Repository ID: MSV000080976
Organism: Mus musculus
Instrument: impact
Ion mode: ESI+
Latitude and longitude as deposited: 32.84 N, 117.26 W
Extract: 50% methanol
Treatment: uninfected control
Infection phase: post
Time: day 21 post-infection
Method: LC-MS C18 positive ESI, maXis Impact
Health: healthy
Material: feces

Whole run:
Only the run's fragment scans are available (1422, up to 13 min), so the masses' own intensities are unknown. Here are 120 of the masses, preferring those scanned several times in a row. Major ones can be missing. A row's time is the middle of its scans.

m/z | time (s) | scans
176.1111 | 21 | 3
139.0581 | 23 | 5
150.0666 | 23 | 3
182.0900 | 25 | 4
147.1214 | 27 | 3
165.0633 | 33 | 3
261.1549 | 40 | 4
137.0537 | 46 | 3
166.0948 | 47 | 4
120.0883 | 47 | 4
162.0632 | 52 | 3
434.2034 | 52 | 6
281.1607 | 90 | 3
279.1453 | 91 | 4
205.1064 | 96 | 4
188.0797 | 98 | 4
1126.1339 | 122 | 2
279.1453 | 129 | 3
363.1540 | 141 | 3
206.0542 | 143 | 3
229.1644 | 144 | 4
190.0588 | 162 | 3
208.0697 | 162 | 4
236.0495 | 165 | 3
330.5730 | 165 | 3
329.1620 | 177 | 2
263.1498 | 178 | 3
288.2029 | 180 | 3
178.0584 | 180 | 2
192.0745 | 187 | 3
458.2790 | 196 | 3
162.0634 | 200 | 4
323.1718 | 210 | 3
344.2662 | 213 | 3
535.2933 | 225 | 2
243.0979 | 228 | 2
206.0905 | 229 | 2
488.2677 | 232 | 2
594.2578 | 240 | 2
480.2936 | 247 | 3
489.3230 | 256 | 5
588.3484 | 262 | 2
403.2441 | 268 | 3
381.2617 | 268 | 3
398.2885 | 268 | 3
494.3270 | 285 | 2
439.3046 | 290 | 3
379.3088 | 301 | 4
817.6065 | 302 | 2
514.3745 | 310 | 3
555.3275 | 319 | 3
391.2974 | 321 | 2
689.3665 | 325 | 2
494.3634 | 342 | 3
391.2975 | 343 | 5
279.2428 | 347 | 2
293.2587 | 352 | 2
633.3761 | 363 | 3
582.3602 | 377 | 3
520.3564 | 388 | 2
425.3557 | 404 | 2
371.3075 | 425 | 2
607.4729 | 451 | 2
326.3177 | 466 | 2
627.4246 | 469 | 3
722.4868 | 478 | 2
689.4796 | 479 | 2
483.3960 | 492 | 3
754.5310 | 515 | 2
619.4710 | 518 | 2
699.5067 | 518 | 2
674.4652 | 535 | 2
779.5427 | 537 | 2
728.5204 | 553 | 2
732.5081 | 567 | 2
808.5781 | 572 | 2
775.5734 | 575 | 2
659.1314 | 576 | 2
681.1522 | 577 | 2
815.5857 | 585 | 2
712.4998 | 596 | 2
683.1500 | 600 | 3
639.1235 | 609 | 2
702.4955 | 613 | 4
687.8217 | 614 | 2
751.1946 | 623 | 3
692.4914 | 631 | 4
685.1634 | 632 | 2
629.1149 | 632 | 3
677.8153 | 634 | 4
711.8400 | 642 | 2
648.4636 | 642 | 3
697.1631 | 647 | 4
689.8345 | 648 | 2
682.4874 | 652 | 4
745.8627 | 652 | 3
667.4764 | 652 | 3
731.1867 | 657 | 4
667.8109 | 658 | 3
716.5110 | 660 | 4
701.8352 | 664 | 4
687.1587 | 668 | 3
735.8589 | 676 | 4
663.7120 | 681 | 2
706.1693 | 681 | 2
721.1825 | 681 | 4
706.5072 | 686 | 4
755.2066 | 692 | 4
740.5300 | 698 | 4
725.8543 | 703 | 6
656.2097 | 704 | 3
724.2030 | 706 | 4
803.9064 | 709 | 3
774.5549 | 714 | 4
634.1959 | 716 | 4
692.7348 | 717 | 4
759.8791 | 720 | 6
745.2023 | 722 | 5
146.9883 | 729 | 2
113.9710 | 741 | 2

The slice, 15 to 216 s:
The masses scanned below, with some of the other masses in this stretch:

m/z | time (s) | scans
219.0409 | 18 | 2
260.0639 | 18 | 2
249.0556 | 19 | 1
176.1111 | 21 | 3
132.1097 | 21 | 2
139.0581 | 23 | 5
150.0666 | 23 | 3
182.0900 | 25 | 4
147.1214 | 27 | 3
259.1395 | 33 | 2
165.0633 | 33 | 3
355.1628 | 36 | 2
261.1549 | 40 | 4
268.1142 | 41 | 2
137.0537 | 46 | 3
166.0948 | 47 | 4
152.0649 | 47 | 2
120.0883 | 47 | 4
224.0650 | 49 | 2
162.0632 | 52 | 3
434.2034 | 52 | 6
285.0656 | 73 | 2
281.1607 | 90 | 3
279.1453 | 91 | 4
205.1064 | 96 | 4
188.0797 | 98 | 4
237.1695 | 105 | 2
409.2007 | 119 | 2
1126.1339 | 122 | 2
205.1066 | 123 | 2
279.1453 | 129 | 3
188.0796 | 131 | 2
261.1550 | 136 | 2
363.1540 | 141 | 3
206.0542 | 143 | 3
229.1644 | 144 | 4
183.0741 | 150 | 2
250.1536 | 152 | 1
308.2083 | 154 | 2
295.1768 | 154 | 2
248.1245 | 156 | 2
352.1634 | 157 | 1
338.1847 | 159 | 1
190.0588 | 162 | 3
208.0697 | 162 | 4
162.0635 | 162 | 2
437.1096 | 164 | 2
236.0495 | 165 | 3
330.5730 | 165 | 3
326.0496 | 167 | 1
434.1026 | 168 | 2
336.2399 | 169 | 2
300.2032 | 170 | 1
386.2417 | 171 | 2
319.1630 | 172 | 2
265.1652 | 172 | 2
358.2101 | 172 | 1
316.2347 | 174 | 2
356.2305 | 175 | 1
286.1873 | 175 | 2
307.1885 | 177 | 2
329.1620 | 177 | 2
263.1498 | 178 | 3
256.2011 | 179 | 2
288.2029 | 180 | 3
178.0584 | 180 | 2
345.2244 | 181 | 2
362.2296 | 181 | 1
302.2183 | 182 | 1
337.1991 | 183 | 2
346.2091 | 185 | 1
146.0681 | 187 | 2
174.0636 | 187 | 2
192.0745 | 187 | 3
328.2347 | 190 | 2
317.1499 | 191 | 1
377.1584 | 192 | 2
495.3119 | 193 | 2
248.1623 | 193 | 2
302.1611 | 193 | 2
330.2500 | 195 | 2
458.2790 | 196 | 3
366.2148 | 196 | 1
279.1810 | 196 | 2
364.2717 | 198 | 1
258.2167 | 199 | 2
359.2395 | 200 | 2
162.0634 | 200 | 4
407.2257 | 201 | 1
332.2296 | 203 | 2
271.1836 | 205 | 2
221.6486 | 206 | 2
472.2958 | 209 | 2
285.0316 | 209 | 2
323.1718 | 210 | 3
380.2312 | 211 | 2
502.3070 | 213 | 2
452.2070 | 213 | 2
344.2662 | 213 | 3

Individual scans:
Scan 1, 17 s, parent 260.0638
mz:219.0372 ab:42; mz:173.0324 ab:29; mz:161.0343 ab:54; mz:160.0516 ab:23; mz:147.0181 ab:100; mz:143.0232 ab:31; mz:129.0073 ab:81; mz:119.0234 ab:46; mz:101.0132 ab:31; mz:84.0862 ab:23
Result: Unassigned.

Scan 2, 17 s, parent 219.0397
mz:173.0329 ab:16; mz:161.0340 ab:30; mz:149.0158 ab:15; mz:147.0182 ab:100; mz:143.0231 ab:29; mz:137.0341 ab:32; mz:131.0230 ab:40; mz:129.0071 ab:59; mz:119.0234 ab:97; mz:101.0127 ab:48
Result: Losses from the precursor: CH2O2 to 173.0329.

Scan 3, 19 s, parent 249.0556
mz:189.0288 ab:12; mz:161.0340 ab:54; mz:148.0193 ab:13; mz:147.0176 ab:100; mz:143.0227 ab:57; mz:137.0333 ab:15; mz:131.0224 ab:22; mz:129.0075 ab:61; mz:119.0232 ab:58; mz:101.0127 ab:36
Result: Ranked ion formulas (unconfirmed): C8H13N2O5S+ 0.15.

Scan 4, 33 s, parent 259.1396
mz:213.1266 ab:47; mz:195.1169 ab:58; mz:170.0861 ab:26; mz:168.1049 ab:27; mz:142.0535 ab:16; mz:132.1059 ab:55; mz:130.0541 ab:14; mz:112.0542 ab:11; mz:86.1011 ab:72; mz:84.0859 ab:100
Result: Not annotated.

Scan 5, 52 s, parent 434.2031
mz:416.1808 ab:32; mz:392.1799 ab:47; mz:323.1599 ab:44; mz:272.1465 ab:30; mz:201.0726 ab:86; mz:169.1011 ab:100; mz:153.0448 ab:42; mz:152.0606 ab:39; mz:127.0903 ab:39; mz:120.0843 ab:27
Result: Unknown.

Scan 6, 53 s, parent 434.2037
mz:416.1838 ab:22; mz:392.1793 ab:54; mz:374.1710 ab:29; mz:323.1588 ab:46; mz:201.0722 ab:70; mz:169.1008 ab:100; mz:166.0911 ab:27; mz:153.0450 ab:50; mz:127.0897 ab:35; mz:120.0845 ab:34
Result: No confident match or formula.

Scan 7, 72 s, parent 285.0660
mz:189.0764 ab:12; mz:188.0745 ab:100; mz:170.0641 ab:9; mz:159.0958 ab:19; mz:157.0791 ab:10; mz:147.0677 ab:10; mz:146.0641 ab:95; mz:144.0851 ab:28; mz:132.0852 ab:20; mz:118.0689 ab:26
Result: Tentative composition C11H14N2O5P+. Much of the strong signal is not assigned to this ion.

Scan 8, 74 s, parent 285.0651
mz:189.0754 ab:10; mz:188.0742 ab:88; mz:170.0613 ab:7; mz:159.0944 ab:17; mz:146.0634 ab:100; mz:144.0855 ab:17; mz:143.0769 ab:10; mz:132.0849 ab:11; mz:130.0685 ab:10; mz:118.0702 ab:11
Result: Tentative composition C11H14N2O5P+. Much of the strong signal is not assigned to this ion.

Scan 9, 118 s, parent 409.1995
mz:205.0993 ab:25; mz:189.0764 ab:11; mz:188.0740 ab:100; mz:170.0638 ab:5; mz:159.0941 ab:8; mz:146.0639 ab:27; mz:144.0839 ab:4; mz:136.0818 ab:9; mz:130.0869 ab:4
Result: Ranked ion formulas (unconfirmed): C21H33N2O2S2+ 0.17.

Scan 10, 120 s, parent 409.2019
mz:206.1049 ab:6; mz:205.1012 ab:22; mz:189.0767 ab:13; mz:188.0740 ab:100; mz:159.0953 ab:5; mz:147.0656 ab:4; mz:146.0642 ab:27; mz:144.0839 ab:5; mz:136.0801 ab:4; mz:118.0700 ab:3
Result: Ranked ion formulas (unconfirmed): C17H33N2O7S+ 0.22.

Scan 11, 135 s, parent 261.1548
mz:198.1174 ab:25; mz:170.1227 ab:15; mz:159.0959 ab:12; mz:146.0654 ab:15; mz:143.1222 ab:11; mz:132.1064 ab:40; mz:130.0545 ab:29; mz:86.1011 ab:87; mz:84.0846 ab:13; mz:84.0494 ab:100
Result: Tentative composition C10H21N4O4+. The call may need more than this one scan. Much of the strong signal is not assigned to this ion.

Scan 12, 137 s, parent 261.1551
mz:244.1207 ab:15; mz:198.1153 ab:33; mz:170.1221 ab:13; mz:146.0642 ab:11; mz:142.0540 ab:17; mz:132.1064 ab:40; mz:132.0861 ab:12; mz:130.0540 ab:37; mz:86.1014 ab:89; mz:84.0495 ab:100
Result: Tentative composition C10H21N4O4+. The call may need more than this one scan. Much of the strong signal is not assigned to this ion.

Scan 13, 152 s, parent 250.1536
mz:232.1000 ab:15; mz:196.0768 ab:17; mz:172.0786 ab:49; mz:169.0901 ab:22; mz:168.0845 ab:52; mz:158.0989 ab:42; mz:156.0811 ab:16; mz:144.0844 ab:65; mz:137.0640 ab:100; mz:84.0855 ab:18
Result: No confident match or formula.

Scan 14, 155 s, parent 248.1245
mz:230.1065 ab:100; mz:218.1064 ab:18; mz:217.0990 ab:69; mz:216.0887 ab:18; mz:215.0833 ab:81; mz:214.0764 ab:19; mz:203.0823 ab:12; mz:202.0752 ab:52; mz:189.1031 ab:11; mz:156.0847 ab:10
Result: Reads as metal adduct ion.

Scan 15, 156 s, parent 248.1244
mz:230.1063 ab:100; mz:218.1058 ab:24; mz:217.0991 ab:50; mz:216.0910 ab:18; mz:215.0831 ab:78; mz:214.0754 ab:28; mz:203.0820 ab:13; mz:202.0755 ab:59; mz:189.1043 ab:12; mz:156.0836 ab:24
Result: Reads as metal adduct ion.

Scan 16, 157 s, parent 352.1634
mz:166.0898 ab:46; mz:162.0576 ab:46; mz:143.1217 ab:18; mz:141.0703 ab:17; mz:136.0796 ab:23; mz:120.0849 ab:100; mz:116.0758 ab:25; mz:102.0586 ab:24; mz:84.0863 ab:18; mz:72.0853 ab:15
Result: No annotation.

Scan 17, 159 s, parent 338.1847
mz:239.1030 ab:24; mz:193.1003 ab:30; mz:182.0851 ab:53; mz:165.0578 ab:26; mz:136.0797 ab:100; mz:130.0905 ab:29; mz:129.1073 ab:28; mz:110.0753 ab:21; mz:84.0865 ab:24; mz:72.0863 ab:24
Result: Not annotated.

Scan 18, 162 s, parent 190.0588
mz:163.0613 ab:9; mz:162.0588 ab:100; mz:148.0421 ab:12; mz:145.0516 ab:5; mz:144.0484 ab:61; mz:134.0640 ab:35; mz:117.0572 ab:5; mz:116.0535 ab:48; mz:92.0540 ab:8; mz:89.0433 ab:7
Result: Reads as aluminium adduct ion (AlC10H11O2+).

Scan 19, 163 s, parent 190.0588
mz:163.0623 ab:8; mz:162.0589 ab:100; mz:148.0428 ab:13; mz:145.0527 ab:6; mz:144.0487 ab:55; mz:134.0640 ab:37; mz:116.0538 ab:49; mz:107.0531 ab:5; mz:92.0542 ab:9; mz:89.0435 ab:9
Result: Reads as aluminium adduct ion (AlC10H11O2+).

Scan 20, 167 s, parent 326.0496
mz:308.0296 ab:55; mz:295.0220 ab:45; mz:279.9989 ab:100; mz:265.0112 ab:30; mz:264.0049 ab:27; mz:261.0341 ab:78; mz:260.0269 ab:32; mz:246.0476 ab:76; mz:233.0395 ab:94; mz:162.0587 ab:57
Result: Ranked ion formulas (unconfirmed): C17H10ClFN3O+ 0.51. Top candidate: [M+H]+ of C17H9ClFN3O.

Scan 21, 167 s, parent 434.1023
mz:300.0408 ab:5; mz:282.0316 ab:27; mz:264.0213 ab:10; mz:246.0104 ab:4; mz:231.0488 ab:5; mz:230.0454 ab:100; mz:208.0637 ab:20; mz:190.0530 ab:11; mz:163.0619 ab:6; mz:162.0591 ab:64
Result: Ranked ion formulas (unconfirmed): C19H20N3O7S+ 0.21.

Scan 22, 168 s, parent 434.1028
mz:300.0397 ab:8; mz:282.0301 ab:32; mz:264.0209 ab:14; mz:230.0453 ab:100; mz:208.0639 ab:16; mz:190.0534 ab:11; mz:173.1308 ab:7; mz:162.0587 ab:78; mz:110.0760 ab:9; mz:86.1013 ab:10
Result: Ranked ion formulas (unconfirmed): C19H20N3O7S+ 0.26.

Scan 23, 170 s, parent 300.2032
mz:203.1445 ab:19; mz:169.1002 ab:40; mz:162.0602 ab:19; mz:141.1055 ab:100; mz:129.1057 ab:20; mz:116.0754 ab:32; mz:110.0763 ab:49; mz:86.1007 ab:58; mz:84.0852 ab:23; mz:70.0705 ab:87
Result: Tentative composition C13H26N5O3+. The call may need more than this one scan. Much of the strong signal is not assigned to this ion.

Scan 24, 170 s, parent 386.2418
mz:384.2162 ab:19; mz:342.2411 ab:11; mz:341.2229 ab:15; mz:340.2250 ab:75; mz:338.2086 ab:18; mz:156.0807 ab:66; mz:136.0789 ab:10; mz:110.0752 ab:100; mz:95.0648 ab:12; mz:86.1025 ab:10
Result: Tentative composition C17H32N5O5+. Another ion of the same compound would help confirm this.

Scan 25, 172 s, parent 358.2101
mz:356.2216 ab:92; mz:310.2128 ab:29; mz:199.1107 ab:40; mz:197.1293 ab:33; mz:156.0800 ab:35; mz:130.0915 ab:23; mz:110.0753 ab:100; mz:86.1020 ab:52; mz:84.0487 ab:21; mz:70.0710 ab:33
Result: Tentative composition C18H29N3NaO3+. Another ion of the same compound would help confirm this. Much of the strong signal is not assigned to this ion.

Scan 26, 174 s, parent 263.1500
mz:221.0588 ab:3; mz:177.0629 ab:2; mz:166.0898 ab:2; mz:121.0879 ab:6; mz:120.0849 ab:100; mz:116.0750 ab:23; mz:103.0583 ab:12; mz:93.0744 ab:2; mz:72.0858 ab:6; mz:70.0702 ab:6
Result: Tentative composition C12H23O6+. The call may need more than this one scan. Much of the strong signal is not assigned to this ion.

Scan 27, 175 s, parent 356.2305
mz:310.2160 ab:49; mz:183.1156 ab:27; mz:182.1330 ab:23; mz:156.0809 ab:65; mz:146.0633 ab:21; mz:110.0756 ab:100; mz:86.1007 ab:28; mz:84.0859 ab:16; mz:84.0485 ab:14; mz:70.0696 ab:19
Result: Tentative composition C15H34NO8+. The call may need more than this one scan. Much of the strong signal is not assigned to this ion.

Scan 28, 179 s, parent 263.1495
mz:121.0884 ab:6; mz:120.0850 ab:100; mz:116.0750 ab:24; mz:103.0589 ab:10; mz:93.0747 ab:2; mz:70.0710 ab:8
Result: Tentative composition C12H23O6+. The call may need more than this one scan. Much of the strong signal is not assigned to this ion.

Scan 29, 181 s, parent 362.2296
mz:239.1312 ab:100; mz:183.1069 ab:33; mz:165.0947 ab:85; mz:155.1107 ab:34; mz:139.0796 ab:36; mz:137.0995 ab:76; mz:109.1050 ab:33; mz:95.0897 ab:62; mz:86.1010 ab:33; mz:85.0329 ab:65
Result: Unknown.

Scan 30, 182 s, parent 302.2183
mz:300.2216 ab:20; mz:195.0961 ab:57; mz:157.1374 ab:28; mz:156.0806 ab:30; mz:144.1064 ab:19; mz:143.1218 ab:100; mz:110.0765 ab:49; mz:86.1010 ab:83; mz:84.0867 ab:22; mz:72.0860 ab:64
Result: No annotation.

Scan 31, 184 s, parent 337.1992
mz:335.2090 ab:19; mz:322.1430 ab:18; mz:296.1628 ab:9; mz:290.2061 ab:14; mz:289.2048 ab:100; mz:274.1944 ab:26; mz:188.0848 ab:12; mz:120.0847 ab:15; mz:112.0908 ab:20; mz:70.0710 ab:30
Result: Reads as calcium adduct ion (CaC14H35NO3S+).

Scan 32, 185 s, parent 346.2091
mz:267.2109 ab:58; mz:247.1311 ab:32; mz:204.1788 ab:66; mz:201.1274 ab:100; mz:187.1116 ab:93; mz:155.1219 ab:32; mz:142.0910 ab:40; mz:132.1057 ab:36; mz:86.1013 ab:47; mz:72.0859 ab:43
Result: Tentative composition C14H28N5O5+. The call may need more than this one scan. Much of the strong signal is not assigned to this ion.

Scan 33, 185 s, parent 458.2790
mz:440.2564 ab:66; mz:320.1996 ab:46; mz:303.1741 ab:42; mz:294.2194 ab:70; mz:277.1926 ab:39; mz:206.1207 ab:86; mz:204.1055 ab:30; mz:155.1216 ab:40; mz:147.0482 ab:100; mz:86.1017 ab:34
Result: Tentative composition C23H40NO8+. The call may need more than this one scan. Much of the strong signal is not assigned to this ion.

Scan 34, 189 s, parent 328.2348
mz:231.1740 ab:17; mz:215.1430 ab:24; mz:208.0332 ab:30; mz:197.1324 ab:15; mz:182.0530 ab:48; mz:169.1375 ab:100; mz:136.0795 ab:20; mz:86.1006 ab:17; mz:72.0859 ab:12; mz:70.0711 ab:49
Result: Tentative composition C14H34NO7+. The call may need more than this one scan. Much of the strong signal is not assigned to this ion.

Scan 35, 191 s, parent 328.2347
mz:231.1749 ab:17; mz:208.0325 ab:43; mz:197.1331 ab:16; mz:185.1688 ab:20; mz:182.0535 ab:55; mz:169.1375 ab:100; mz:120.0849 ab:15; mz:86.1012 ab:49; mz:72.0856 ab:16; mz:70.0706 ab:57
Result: Tentative composition C14H34NO7+. The call may need more than this one scan. Much of the strong signal is not assigned to this ion.

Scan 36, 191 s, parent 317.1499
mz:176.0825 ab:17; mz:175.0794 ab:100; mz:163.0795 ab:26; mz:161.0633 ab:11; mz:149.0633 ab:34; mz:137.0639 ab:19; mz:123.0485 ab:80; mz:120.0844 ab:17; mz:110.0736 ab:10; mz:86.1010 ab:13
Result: Tentative composition C15H22N2NaO4+. Another ion of the same compound would help confirm this. Much of the strong signal is not assigned to this ion.

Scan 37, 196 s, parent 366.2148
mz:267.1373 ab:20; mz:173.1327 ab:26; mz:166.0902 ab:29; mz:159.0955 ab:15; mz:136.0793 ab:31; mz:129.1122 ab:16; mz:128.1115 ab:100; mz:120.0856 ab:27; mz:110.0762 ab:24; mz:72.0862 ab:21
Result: Unknown.

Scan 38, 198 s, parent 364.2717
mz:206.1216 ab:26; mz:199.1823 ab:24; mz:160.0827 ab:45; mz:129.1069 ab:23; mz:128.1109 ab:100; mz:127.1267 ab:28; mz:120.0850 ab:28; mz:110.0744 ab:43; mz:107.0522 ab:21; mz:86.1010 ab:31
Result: No confident match or formula.

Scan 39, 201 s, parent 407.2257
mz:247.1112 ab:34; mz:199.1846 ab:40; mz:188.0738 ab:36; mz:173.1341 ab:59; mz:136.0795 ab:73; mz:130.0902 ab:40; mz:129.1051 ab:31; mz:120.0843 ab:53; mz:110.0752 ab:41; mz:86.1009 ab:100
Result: Tentative composition C18H32N4NaO5+. Another ion of the same compound would help confirm this. Much of the strong signal is not assigned to this ion.

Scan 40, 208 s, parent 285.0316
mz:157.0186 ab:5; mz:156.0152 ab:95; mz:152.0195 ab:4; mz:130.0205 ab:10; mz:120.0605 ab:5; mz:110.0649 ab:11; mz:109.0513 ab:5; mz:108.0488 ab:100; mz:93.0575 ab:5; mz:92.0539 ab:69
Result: Ranked ion formulas (unconfirmed): C7H14N2O6PS+ 0.11.

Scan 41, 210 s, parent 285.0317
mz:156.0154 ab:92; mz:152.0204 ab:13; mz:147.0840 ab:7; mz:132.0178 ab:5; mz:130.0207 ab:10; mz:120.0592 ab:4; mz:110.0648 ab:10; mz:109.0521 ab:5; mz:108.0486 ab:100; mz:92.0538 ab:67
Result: Ranked ion formulas (unconfirmed): C7H14N2O6PS+ 0.10.

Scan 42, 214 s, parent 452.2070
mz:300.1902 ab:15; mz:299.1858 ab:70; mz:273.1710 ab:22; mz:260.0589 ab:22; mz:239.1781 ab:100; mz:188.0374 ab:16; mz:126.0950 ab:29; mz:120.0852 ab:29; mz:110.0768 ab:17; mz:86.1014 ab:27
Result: Not annotated.

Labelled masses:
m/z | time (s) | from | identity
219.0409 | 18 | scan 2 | no label
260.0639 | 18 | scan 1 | no label
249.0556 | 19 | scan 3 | no label
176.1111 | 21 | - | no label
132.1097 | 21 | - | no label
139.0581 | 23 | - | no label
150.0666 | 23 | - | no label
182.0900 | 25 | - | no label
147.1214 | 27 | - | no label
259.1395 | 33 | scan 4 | no label
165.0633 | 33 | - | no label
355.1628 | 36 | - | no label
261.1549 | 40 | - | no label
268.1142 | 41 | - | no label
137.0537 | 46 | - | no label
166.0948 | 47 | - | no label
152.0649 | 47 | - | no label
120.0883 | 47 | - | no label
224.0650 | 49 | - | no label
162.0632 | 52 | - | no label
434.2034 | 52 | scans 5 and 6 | no label
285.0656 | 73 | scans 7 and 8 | tentatively C11H14N2O5P+ (the spectrum may be mixed)
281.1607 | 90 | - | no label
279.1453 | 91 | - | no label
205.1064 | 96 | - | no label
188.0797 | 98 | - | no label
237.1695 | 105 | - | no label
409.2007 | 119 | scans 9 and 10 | no label
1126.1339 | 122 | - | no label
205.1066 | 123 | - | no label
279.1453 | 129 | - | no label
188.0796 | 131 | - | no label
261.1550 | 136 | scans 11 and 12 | tentatively C10H21N4O4+ (the spectrum may be mixed)
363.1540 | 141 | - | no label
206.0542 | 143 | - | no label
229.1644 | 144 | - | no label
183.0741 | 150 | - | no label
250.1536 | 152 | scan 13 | no label
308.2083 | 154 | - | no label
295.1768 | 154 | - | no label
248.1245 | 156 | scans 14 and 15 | probably a metal adduct ion
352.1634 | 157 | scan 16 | no label
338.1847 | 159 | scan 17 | no label
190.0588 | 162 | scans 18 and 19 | probably an aluminium adduct ion
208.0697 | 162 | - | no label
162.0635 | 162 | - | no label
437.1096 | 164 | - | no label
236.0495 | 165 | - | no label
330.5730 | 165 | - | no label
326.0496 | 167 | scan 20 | no label
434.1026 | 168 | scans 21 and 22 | no label
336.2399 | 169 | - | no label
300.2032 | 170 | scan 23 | tentatively C13H26N5O3+ (the spectrum may be mixed)
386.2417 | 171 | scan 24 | tentatively C17H32N5O5+
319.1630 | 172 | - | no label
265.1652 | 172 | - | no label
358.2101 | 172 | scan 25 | tentatively C18H29N3NaO3+ (the spectrum may be mixed)
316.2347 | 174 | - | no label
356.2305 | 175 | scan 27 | tentatively C15H34NO8+ (the spectrum may be mixed)
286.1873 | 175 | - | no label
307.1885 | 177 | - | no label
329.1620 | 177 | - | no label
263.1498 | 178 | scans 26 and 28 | tentatively C12H23O6+ (the spectrum may be mixed)
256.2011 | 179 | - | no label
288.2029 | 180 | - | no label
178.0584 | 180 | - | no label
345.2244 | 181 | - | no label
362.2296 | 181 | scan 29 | no label
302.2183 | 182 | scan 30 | no label
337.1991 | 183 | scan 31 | probably a calcium adduct ion
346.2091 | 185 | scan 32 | tentatively C14H28N5O5+ (the spectrum may be mixed)
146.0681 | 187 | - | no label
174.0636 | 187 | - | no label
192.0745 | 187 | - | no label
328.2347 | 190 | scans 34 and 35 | tentatively C14H34NO7+ (the spectrum may be mixed)
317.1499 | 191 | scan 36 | tentatively C15H22N2NaO4+ (the spectrum may be mixed)
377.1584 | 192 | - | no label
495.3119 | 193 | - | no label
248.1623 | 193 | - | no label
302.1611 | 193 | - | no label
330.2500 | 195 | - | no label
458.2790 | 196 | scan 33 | tentatively C23H40NO8+ (the spectrum may be mixed)
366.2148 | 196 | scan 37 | no label
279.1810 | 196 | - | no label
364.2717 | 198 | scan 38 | no label
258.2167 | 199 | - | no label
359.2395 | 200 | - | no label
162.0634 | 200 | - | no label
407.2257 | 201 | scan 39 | tentatively C18H32N4NaO5+ (the spectrum may be mixed)
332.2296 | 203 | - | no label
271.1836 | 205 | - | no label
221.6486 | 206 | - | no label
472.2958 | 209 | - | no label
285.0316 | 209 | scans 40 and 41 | no label
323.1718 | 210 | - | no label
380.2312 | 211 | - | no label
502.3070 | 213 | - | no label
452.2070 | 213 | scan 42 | no label
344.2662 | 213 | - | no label